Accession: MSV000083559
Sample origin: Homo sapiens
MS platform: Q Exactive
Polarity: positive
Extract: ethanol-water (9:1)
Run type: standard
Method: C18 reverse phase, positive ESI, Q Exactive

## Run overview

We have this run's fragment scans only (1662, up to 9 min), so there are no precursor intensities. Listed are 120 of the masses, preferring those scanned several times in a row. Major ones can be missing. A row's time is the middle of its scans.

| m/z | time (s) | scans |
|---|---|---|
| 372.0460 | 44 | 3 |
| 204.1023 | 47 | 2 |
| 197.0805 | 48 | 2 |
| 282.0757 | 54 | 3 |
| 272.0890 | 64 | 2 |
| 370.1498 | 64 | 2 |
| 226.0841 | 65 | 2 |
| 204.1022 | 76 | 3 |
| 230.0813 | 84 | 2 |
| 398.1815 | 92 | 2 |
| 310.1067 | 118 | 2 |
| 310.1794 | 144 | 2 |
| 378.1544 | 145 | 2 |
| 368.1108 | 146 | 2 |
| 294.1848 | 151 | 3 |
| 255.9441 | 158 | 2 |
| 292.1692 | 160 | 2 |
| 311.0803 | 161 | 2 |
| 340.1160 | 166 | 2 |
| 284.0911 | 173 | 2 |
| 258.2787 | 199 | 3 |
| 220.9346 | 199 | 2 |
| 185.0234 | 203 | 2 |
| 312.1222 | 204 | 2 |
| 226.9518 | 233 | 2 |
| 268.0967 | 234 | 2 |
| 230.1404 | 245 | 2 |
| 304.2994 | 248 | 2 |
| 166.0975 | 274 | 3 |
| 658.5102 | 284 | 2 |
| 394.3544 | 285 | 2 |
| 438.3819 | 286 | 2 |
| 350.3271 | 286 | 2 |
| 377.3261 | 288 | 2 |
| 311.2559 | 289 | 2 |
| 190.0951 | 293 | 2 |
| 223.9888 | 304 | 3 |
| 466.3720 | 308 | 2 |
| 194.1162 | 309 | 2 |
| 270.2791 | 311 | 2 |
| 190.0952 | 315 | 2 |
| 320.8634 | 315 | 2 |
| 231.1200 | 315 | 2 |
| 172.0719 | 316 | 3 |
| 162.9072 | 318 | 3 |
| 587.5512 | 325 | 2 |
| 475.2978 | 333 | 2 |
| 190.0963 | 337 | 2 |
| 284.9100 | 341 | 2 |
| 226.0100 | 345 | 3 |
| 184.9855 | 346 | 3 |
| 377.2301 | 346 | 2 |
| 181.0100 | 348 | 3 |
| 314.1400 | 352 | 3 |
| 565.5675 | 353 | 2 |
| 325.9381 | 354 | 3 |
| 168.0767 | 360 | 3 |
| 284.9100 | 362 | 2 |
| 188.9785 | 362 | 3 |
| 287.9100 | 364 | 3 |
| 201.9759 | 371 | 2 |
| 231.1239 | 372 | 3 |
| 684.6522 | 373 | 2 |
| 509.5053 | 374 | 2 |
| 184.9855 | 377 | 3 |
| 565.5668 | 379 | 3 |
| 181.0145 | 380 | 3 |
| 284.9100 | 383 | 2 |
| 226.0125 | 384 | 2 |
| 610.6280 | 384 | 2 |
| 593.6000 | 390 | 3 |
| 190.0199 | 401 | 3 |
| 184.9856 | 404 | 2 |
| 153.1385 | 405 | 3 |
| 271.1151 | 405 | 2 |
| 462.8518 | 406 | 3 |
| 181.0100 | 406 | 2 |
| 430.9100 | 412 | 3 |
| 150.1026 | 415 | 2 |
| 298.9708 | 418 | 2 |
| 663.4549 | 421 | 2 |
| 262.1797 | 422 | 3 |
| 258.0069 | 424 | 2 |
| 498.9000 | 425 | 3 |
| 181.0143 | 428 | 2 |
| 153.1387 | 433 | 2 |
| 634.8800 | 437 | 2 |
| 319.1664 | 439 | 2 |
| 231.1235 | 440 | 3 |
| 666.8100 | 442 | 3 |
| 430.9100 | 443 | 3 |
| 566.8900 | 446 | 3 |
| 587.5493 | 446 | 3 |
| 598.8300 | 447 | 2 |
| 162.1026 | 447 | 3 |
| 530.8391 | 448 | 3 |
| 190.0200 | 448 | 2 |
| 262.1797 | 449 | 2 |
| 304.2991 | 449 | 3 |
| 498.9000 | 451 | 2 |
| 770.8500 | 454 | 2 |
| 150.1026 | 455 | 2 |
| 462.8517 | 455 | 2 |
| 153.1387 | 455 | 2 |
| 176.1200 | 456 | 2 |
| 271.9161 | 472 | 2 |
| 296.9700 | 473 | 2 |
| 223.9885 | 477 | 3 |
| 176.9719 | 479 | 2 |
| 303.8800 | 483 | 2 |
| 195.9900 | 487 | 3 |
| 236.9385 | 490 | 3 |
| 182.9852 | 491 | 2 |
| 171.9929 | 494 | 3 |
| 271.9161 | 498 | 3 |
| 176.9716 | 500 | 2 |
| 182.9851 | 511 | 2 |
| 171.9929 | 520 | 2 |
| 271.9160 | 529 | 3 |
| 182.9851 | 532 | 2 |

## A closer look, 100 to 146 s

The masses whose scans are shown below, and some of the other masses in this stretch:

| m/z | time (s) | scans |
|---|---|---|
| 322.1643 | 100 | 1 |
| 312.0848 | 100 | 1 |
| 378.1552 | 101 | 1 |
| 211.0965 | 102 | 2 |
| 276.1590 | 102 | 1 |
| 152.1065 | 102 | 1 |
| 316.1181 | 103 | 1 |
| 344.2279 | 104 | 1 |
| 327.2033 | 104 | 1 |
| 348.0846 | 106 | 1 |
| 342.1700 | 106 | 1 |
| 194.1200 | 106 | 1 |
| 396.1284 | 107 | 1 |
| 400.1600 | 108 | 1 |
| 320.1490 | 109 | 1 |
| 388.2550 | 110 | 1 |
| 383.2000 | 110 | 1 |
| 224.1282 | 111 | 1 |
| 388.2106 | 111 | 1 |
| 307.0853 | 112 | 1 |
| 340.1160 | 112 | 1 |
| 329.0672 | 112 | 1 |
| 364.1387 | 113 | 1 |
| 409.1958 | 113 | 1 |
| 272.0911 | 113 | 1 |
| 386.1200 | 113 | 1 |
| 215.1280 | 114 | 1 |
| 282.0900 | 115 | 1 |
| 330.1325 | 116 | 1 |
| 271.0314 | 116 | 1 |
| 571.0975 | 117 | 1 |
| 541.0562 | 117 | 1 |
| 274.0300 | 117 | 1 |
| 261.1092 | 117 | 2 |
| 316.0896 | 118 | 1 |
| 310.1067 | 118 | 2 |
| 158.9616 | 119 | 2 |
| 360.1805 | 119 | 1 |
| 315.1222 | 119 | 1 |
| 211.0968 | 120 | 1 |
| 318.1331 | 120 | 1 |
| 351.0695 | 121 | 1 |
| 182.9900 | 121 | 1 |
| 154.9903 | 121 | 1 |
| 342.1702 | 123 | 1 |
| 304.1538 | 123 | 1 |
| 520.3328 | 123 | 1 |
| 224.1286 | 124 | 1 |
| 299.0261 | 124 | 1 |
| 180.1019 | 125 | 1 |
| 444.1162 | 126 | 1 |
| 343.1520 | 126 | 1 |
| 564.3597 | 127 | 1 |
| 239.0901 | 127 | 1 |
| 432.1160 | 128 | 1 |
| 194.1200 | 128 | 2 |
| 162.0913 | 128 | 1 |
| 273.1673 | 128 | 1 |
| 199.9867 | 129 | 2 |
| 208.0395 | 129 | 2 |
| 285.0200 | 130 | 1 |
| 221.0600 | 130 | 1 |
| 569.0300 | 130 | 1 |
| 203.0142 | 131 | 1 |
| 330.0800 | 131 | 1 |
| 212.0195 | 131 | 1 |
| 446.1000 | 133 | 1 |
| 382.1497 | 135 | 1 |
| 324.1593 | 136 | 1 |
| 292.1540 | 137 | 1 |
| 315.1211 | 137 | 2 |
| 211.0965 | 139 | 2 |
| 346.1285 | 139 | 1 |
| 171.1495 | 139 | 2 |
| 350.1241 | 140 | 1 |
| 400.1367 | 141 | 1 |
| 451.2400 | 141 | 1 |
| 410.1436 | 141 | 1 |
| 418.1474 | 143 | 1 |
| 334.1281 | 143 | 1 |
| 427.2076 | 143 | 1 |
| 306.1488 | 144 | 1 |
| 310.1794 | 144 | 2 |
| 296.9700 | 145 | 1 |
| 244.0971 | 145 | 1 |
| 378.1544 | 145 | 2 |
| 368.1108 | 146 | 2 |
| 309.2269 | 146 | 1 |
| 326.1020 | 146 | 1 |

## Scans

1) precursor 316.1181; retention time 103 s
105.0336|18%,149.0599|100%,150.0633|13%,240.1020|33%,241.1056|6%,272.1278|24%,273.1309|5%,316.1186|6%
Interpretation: C17H18NO5+; most likely C17H17NO5 as [M+H]+. No structure assigned. (p = 0.89).
Fragment ions:
105.0336 C7H5O+
149.0599 C9H9O2+
240.1020 C15H14NO2+ loss of C2H4O3
272.1278 C16H18NO3+ loss of CO2
316.1186 C17H18NO5+ (precursor)

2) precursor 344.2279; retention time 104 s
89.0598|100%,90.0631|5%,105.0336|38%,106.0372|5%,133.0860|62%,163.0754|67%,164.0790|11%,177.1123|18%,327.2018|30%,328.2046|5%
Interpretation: [M+NH4]+ of C14H30O8, probably heptaethylene glycol, OCCOCCOCCOCCOCCOCCOCCO. (p = 0.89). Likely class: Organooxygen compounds.
Fragment ions:
89.0598 C4H9O2+ (*CCOCCO)
105.0336 C7H5O+
133.0860 C6H13O3+ (*CCOCCOCCO)
163.0754 C10H11O2+
177.1123 C8H17O4+ (*CCOCCOCCOCCO)
327.2018 C14H31O8+ loss of NH3
Ranked candidates for C14H30O8 [M+NH4]+:
0.89 heptaethylene glycol, OCCOCCOCCOCCOCCOCCOCCO
0.11 something else

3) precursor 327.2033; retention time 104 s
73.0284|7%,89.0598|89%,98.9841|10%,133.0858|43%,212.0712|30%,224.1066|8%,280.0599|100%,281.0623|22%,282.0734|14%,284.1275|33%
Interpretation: The ion is C14H31O8+. Much of the strong signal is not assigned to this ion.

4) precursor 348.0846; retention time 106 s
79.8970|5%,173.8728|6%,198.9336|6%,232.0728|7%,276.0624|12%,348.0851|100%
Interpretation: Tentative composition C18H15NNaO5+. Another ion of the same compound would help confirm this. (p = 0.62).
Fragment ions:
232.0728 C14H11NNaO+
276.0624 C15H11NNaO3+ loss of C3H4O2
348.0851 C18H15NNaO5+ (precursor)

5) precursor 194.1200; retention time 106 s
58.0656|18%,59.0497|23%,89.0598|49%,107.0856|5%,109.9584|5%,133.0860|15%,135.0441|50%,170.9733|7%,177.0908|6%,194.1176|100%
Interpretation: C11H16NO2+; most likely C11H15NO2 as [M+H]+. No structure assigned. (p = 0.85).
Fragment ions:
58.0656 C3H8N+
59.0497 C3H7O+
107.0856 C8H11+ loss of C3H5NO2
135.0441 C8H7O2+ loss of C3H9N
177.0908 C11H13O2+ loss of NH3
194.1176 C11H16NO2+ (precursor)

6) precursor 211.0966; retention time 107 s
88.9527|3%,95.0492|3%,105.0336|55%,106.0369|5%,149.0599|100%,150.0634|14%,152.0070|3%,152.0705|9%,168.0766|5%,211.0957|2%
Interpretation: [M+H]+ of C11H14O4; a weak lead is 2-(2-Hydroxyethoxy)ethyl benzoate, O=C(OCCOCCO)c1ccccc1 or something close to it. (p = 0.52).
Fragment ions:
105.0336 C7H5O+
149.0599 C9H9O2+ loss of C2H6O2
211.0957 C11H15O4+ (precursor)
Ranked candidates for C11H14O4 [M+H]+:
0.44 2-(2-Hydroxyethoxy)ethyl benzoate, O=C(OCCOCCO)c1ccccc1
0.56 something else

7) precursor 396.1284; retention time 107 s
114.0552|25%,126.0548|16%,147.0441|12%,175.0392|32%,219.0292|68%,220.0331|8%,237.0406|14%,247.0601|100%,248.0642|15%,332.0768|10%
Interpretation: Tentative composition C18H22NO9+. Another ion of the same compound would help confirm this. (p = 0.59).
Fragment ions:
114.0552 C5H8NO2+
126.0548 C6H8NO2+
147.0441 C9H7O2+
175.0392 C10H7O3+
219.0292 C11H7O5+
237.0406 C11H9O6+
247.0601 C13H11O5+
332.0768 C16H14NO7+

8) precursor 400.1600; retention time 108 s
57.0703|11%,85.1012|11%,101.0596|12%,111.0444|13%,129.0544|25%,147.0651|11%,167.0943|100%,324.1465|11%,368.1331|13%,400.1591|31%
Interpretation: Tentative composition C18H26NO9+. (p = 0.53).
Fragment ions:
57.0703 C4H9+
85.1012 C6H13+
101.0596 C5H9O2+
111.0444 C6H7O2+
129.0544 C6H9O3+
147.0651 C6H11O4+
167.0943 C9H13NO2+•
368.1331 C17H22NO8+ loss of CH4O
400.1591 C18H26NO9+ (precursor)

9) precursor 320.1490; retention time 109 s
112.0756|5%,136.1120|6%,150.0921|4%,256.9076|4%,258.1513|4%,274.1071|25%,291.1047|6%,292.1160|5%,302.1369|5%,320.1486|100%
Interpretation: Tentative composition C17H22NO5+. (p = 0.56).
Fragment ions:
112.0756 C6H10NO+
136.1120 C9H14N+
150.0921 C9H12NO+
274.1071 C15H16NO4+ loss of C2H6O
320.1486 C17H22NO5+ (precursor)

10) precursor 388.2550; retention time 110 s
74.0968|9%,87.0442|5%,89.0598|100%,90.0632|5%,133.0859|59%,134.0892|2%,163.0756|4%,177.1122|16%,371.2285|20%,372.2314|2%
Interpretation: [M+NH4]+ of C16H34O9, probably Octaethylene glycol, OCCOCCOCCOCCOCCOCCOCCOCCO. (p = 0.89). Likely class: Organooxygen compounds.
Fragment ions:
87.0442 C4H7O2+
89.0598 C4H9O2+ (*CCOCCO)
133.0859 C6H13O3+ (*CCOCCOCCO)
163.0756 C10H11O2+
177.1122 C8H17O4+ (*CCOCCOCCOCCO)
371.2285 C16H35O9+ loss of NH3
Ranked candidates for C16H34O9 [M+NH4]+:
0.89 Octaethylene glycol, OCCOCCOCCOCCOCCOCCOCCOCCO
0.11 something else

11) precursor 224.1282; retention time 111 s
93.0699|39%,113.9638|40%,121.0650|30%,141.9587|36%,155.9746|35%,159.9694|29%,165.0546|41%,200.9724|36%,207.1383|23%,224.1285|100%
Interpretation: The ion is C12H18NO3+. A better scan would help confirm this. Much of the strong signal is not assigned to this ion.

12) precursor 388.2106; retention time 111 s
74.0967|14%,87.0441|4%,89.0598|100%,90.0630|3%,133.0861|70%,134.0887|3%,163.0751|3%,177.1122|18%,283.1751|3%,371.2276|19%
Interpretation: Tentative composition C22H30NO5+. (p = 0.64).
Fragment ions:
87.0441 C4H7O2+

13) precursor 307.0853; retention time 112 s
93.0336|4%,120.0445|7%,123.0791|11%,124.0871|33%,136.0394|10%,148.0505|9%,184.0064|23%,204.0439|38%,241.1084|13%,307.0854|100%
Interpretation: [M+H]+ of C13H14N4O3S, probably Cc1cc(C)nc(NS(=O)(=O)c2ccc(NC=O)cc2)n1. (p = 0.73). Likely class: Benzene and substituted derivatives.
Fragment ions:
93.0336 C6H5O+
120.0445 C7H6NO+ (*c1ccc(NC=O)cc1)
123.0791 C6H9N3+•
124.0871 C6H10N3+ (*Nc1nc(C)cc(C)n1)
136.0394 C7H6NO2+
148.0505 C7H6N3O+
184.0064 C7H6NO3S+ (*S(=O)(=O)c1ccc(NC=O)cc1)
204.0439 C6H10N3O3S+
241.1084 C13H13N4O+ loss of H2O2S
307.0854 C13H15N4O3S+ (precursor)
Ranked candidates for C13H14N4O3S [M+H]+:
0.73 Cc1cc(C)nc(NS(=O)(=O)c2ccc(NC=O)cc2)n1
0.27 something else

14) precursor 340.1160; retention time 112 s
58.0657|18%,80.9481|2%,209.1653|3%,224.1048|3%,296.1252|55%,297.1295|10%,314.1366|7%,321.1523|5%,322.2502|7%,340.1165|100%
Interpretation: Tentative composition C17H19NNaO5+. Another ion of the same compound would help confirm this. (p = 0.90).
Fragment ions:
58.0657 C3H8N+
224.1048 C13H15NNaO+
296.1252 C16H19NNaO3+ loss of CO2
340.1165 C17H19NNaO5+ (precursor)

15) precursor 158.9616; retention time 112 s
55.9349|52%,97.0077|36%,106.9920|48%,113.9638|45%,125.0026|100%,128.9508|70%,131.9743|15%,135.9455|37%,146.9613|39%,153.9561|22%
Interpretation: Reads as salt cluster ion. (p = 0.80)

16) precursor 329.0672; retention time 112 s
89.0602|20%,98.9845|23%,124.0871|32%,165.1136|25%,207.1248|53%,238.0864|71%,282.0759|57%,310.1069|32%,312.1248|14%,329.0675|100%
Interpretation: Appears at about the same time as scan 13, and together they fit one molecule, C13H14N4O3S, as [M+H]+ there and [M+Na]+ here. So this ion is probably C13H14N4NaO3S+.

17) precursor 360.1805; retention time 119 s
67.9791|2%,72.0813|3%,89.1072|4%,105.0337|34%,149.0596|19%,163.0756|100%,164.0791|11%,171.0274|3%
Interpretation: [M+NH4]+ of C20H22O5; best candidate, uncertain: Di(propylene glycol) dibenzoate, CC(COCC(C)OC(=O)c1ccccc1)OC(=O)c1ccccc1. (p = 0.62).
Fragment ions:
105.0337 C7H5O+
149.0596 C9H9O2+
163.0756 C10H11O2+
Ranked candidates for C20H22O5 [M+NH4]+:
0.62 Di(propylene glycol) dibenzoate, CC(COCC(C)OC(=O)c1ccccc1)OC(=O)c1ccccc1
0.14 2-(2-benzoyloxypropoxy)propyl benzoate, CC(COC(=O)c1ccccc1)OCC(C)OC(=O)c1ccccc1
0.06 2-(1-benzoyloxypropan-2-yloxy)propyl benzoate, CC(COC(=O)c1ccccc1)OC(C)COC(=O)c1ccccc1
0.04 3-(3-benzoyloxypropoxy)propyl benzoate, O=C(OCCCOCCCOC(=O)c1ccccc1)c1ccccc1
0.14 something else

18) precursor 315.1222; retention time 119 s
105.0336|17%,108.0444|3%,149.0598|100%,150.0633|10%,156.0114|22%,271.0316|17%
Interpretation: [M+H]+ of C18H18O5, probably Diethylene glycol dibenzoate, O=C(OCCOCCOC(=O)c1ccccc1)c1ccccc1. A better scan would help confirm this. (p = 0.81).
Fragment ions:
105.0336 C7H5O+ benzoyl
149.0598 C9H9O2+ (*CCOC(=O)c1ccccc1)
Ranked candidates for C18H18O5 [M+H]+:
0.81 Diethylene glycol dibenzoate, O=C(OCCOCCOC(=O)c1ccccc1)c1ccccc1
0.19 something else

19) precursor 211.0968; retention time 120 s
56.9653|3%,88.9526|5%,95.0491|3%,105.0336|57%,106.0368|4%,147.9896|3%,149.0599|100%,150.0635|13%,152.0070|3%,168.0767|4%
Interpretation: [M+H]+ of C11H14O4; a weak lead is 2-(2-Hydroxyethoxy)ethyl benzoate, O=C(OCCOCCO)c1ccccc1 or something close to it. (p = 0.52). Likely class: Benzene and substituted derivatives.
Fragment ions:
105.0336 C7H5O+
149.0599 C9H9O2+ loss of C2H6O2
Ranked candidates for C11H14O4 [M+H]+:
0.44 2-(2-Hydroxyethoxy)ethyl benzoate, O=C(OCCOCCO)c1ccccc1
0.56 something else

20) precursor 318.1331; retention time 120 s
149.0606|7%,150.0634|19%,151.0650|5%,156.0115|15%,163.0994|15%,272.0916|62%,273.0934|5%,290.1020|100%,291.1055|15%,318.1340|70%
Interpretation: C17H20NO5+; most likely C17H19NO5 as [M+H]+. No structure assigned. (p = 0.85).
Fragment ions:
149.0606 C9H9O2+
163.0994 C10H13NO+•
272.0916 C15H14NO4+ loss of C2H6O
290.1020 C15H16NO5+ loss of C2H4
318.1340 C17H20NO5+ (precursor)

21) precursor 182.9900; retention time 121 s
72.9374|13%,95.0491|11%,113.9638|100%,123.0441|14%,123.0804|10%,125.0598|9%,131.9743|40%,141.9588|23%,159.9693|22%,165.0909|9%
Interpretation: Reads as inorganic or metal-containing ion. A better scan would help confirm this. (p = 0.78)

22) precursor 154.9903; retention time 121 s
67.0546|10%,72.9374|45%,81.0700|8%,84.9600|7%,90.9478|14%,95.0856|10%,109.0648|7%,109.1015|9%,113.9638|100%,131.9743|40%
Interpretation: Reads as inorganic or metal-containing ion. (p = 0.80)

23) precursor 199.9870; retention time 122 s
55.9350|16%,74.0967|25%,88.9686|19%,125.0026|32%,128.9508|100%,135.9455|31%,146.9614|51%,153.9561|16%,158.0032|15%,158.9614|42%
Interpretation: Probably not a sample metabolite as such: iron adduct ion, FeC5H8N2O3+. (p = 0.95)

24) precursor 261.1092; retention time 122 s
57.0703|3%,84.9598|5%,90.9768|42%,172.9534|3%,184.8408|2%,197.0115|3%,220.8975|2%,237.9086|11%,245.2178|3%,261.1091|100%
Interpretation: The ion is C13H18NaO4+. Another ion of the same compound would help confirm this.

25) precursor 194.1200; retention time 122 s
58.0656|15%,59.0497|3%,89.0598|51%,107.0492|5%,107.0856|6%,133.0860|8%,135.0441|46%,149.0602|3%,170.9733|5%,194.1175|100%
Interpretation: C11H16NO2+; most likely C11H15NO2 as [M+H]+. No structure assigned. (p = 0.85).
Fragment ions:
58.0656 C3H8N+
59.0497 C3H7O+
107.0492 C7H7O+ loss of C4H9NO
107.0856 C8H11+ loss of C3H5NO2
135.0441 C8H7O2+ loss of C3H9N
149.0602 C9H9O2+ loss of C2H7N
194.1175 C11H16NO2+ (precursor)

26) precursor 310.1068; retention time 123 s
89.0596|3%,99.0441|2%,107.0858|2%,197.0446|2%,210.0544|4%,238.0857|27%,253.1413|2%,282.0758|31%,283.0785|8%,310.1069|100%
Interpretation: Tentative composition C18H16NO4+. (p = 0.58).
Fragment ions:
99.0441 C5H7O2+
107.0858 C8H11+
210.0544 C13H8NO2+
238.0857 C15H12NO2+ loss of C3H4O2
282.0758 C16H12NO4+ loss of C2H4
310.1069 C18H16NO4+ (precursor)

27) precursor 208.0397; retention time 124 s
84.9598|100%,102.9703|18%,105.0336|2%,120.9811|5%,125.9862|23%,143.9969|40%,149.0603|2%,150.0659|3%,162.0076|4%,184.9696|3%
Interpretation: Probably not a sample metabolite as such: calcium adduct ion, CaC7H10N3O2+. (p = 0.80)

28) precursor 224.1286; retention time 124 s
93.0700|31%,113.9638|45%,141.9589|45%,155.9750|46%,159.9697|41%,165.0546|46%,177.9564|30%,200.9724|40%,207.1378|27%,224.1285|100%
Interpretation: The ion is C12H18NO3+. A better scan would help confirm this. Much of the strong signal is not assigned to this ion.

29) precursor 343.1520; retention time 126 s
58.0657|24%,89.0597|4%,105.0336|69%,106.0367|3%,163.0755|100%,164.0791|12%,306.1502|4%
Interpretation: [M+H]+ of C20H22O5; best candidate, uncertain: Di(propylene glycol) dibenzoate, CC(COCC(C)OC(=O)c1ccccc1)OC(=O)c1ccccc1. (p = 0.60). Likely class: Benzene and substituted derivatives.
Fragment ions:
105.0336 C7H5O+
163.0755 C10H11O2+
Ranked candidates for C20H22O5 [M+H]+:
0.60 Di(propylene glycol) dibenzoate, CC(COCC(C)OC(=O)c1ccccc1)OC(=O)c1ccccc1
0.11 2-(2-benzoyloxypropoxy)propyl benzoate, CC(COC(=O)c1ccccc1)OCC(C)OC(=O)c1ccccc1
0.10 3-(3-benzoyloxypropoxy)propyl benzoate, O=C(OCCCOCCCOC(=O)c1ccccc1)c1ccccc1
0.09 2-(1-benzoyloxypropan-2-yloxy)propyl benzoate, CC(COC(=O)c1ccccc1)OC(C)COC(=O)c1ccccc1
0.10 something else

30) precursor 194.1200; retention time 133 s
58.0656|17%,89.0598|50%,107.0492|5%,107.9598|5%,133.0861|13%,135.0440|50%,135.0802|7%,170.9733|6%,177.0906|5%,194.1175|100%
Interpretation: C11H16NO2+; most likely C11H15NO2 as [M+H]+. No structure assigned. (p = 0.85).
Fragment ions:
58.0656 C3H8N+
107.0492 C7H7O+ loss of C4H9NO
135.0440 C8H7O2+ loss of C3H9N
135.0802 C9H11O+ loss of C2H5NO
177.0906 C11H13O2+ loss of NH3
194.1175 C11H16NO2+ (precursor)

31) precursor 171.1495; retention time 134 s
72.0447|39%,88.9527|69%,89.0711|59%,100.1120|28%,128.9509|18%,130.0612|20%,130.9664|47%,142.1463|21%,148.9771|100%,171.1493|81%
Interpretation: C9H19N2O+; most likely C9H18N2O as [M+H]+. No structure assigned. Much of the strong signal is not assigned to this ion.

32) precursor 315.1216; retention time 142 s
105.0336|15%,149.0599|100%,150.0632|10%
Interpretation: [M+H]+ of C18H18O5, probably Diethylene glycol dibenzoate, O=C(OCCOCCOC(=O)c1ccccc1)c1ccccc1. (p = 0.84).
Fragment ions:
105.0336 C7H5O+ benzoyl
149.0599 C9H9O2+ (*CCOC(=O)c1ccccc1)
Ranked candidates for C18H18O5 [M+H]+:
0.84 Diethylene glycol dibenzoate, O=C(OCCOCCOC(=O)c1ccccc1)c1ccccc1
0.16 something else

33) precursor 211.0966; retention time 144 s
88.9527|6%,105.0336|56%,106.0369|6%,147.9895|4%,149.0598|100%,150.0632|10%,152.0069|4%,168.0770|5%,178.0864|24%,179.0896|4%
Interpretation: [M+H]+ of C11H14O4; best candidate, uncertain: 2-(2-Hydroxyethoxy)ethyl benzoate, O=C(OCCOCCO)c1ccccc1. A better scan would help confirm this. (p = 0.69).
Fragment ions:
105.0336 C7H5O+
149.0598 C9H9O2+ loss of C2H6O2
Ranked candidates for C11H14O4 [M+H]+:
0.69 2-(2-Hydroxyethoxy)ethyl benzoate, O=C(OCCOCCO)c1ccccc1
0.31 something else

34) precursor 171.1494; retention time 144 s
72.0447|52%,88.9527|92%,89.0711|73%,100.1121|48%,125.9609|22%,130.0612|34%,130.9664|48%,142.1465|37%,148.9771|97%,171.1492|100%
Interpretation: C9H19N2O+; most likely C9H18N2O as [M+H]+. No structure assigned. Much of the strong signal is not assigned to this ion.

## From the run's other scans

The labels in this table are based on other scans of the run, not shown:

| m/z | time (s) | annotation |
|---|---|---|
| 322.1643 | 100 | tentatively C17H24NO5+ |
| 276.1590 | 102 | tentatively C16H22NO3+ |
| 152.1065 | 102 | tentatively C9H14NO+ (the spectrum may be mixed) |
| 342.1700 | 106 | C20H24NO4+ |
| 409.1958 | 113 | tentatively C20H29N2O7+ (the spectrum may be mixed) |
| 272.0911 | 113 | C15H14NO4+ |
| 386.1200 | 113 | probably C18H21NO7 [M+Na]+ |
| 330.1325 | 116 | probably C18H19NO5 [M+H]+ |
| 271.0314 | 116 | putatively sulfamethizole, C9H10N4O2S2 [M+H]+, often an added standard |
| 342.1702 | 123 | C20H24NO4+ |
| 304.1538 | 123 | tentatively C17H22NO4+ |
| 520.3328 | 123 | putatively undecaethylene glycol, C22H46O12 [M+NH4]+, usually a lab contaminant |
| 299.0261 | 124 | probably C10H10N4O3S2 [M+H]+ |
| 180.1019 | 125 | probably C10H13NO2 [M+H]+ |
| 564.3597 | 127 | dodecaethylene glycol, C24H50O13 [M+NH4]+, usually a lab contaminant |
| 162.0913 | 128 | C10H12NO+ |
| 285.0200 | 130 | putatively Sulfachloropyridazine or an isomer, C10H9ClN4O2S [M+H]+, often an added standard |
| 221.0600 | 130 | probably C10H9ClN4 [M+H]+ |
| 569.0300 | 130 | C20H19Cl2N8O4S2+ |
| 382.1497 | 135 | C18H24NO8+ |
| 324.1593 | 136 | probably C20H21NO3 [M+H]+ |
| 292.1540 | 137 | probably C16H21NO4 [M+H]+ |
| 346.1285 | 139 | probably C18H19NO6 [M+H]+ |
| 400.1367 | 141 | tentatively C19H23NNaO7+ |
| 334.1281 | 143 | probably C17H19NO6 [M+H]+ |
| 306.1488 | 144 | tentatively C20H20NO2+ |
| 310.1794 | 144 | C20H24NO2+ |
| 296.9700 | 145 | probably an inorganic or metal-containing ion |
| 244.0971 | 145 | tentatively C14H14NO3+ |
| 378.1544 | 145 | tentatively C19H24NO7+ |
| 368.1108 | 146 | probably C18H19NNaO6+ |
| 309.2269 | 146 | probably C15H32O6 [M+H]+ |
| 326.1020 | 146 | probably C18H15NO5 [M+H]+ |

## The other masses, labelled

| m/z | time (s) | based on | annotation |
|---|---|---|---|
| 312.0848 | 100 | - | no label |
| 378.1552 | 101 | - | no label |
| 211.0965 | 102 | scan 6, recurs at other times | tentatively 2-(2-Hydroxyethoxy)ethyl benzoate or an isomer, C11H14O4 [M+H]+, usually a lab contaminant (perhaps background, or a peak's tail) |
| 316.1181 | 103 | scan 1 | probably C17H17NO5 [M+H]+ |
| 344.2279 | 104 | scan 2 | likely heptaethylene glycol, C14H30O8 [M+NH4]+, usually a lab contaminant |
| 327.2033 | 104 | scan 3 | probably C14H31O8+ (the spectrum may be mixed) |
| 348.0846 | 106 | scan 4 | tentatively C18H15NNaO5+ |
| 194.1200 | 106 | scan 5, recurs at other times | probably C11H15NO2 [M+H]+ (perhaps background, or a peak's tail) |
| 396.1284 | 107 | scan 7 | tentatively C18H22NO9+ |
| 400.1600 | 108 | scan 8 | tentatively C18H26NO9+ |
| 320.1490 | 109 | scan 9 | tentatively C17H22NO5+ |
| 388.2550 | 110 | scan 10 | likely Octaethylene glycol, C16H34O9 [M+NH4]+, usually a lab contaminant |
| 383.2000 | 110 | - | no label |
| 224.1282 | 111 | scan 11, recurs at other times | probably C12H18NO3+ (the spectrum may be mixed) (perhaps background, or a peak's tail) |
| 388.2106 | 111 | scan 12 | tentatively C22H30NO5+ |
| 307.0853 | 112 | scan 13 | likely Cc1cc(C)nc(NS(=O)(=O)c2ccc(NC=O)cc2)n1, C13H14N4O3S [M+H]+ |
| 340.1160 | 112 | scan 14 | tentatively C17H19NNaO5+ |
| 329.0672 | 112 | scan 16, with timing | probably [M+Na]+ of the molecule that gives 307.0853 (likely Cc1cc(C)nc(NS(=O)(=O)c2ccc(NC=O)cc2)n1) |
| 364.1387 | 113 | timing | probably [M+H]+ of the molecule that gives 386.1200 (C18H21NO7) |
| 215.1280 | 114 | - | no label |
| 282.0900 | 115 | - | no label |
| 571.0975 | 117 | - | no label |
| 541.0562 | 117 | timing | probably [2M+H]+ of the molecule that gives 271.0314 (putatively sulfamethizole), often an added standard |
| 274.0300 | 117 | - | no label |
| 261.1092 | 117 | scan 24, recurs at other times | probably C13H18NaO4+ (perhaps background, or a peak's tail) |
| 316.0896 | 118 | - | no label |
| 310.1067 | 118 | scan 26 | tentatively C18H16NO4+ |
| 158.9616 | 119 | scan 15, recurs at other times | probably a salt cluster ion (perhaps background, or a peak's tail) |
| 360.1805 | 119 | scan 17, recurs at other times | tentatively Di(propylene glycol) dibenzoate, C20H22O5 [M+NH4]+, usually a lab contaminant (perhaps background, or a peak's tail) |
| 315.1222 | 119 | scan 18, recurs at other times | likely Diethylene glycol dibenzoate, C18H18O5 [M+H]+, usually a lab contaminant (perhaps background, or a peak's tail) |
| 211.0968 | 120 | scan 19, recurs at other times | tentatively 2-(2-Hydroxyethoxy)ethyl benzoate or an isomer, C11H14O4 [M+H]+, usually a lab contaminant (perhaps background, or a peak's tail) |
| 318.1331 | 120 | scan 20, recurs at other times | probably C17H19NO5 [M+H]+ (perhaps background, or a peak's tail) |
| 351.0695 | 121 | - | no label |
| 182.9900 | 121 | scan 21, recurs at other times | probably an inorganic or metal-containing ion (perhaps background, or a peak's tail) |
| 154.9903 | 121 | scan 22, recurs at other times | probably an inorganic or metal-containing ion (perhaps background, or a peak's tail) |
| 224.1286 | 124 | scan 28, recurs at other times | probably C12H18NO3+ (the spectrum may be mixed) (perhaps background, or a peak's tail) |
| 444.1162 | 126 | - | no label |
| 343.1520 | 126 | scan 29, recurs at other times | tentatively Di(propylene glycol) dibenzoate, C20H22O5 [M+H]+, usually a lab contaminant (perhaps background, or a peak's tail) |
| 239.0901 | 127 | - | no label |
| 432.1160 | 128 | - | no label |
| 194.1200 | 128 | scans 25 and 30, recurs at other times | probably C11H15NO2 [M+H]+ (perhaps background, or a peak's tail) |
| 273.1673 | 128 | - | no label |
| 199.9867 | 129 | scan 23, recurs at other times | probably an iron adduct ion (perhaps background, or a peak's tail) |
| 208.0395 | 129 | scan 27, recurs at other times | probably a calcium adduct ion (perhaps background, or a peak's tail) |
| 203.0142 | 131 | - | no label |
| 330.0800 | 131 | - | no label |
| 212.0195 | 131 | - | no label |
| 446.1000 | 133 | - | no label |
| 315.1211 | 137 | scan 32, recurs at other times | likely Diethylene glycol dibenzoate, C18H18O5 [M+H]+, usually a lab contaminant (perhaps background, or a peak's tail) |
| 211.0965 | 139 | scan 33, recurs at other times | tentatively 2-(2-Hydroxyethoxy)ethyl benzoate, C11H14O4 [M+H]+, usually a lab contaminant (perhaps background, or a peak's tail) |
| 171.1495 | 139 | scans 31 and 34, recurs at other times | probably C9H18N2O [M+H]+ (the spectrum may be mixed) (perhaps background, or a peak's tail) |
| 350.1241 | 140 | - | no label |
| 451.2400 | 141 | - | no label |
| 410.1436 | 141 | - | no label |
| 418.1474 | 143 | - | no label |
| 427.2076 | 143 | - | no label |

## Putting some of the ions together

- At 112 s, 2 masses probably come from one molecule, likely Cc1cc(C)nc(NS(=O)(=O)c2ccc(NC=O)cc2)n1 (C13H14N4O3S): 307.0853 [M+H]+ and 329.0672 [M+Na]+.
- At 113 s, 2 masses probably come from one molecule, C18H21NO7: 386.1200 [M+Na]+ and 364.1387 [M+H]+.
- At 116 s, 2 masses probably come from one molecule, putatively sulfamethizole (C9H10N4O2S2), often an added standard: 271.0314 [M+H]+ and 541.0562 [2M+H]+.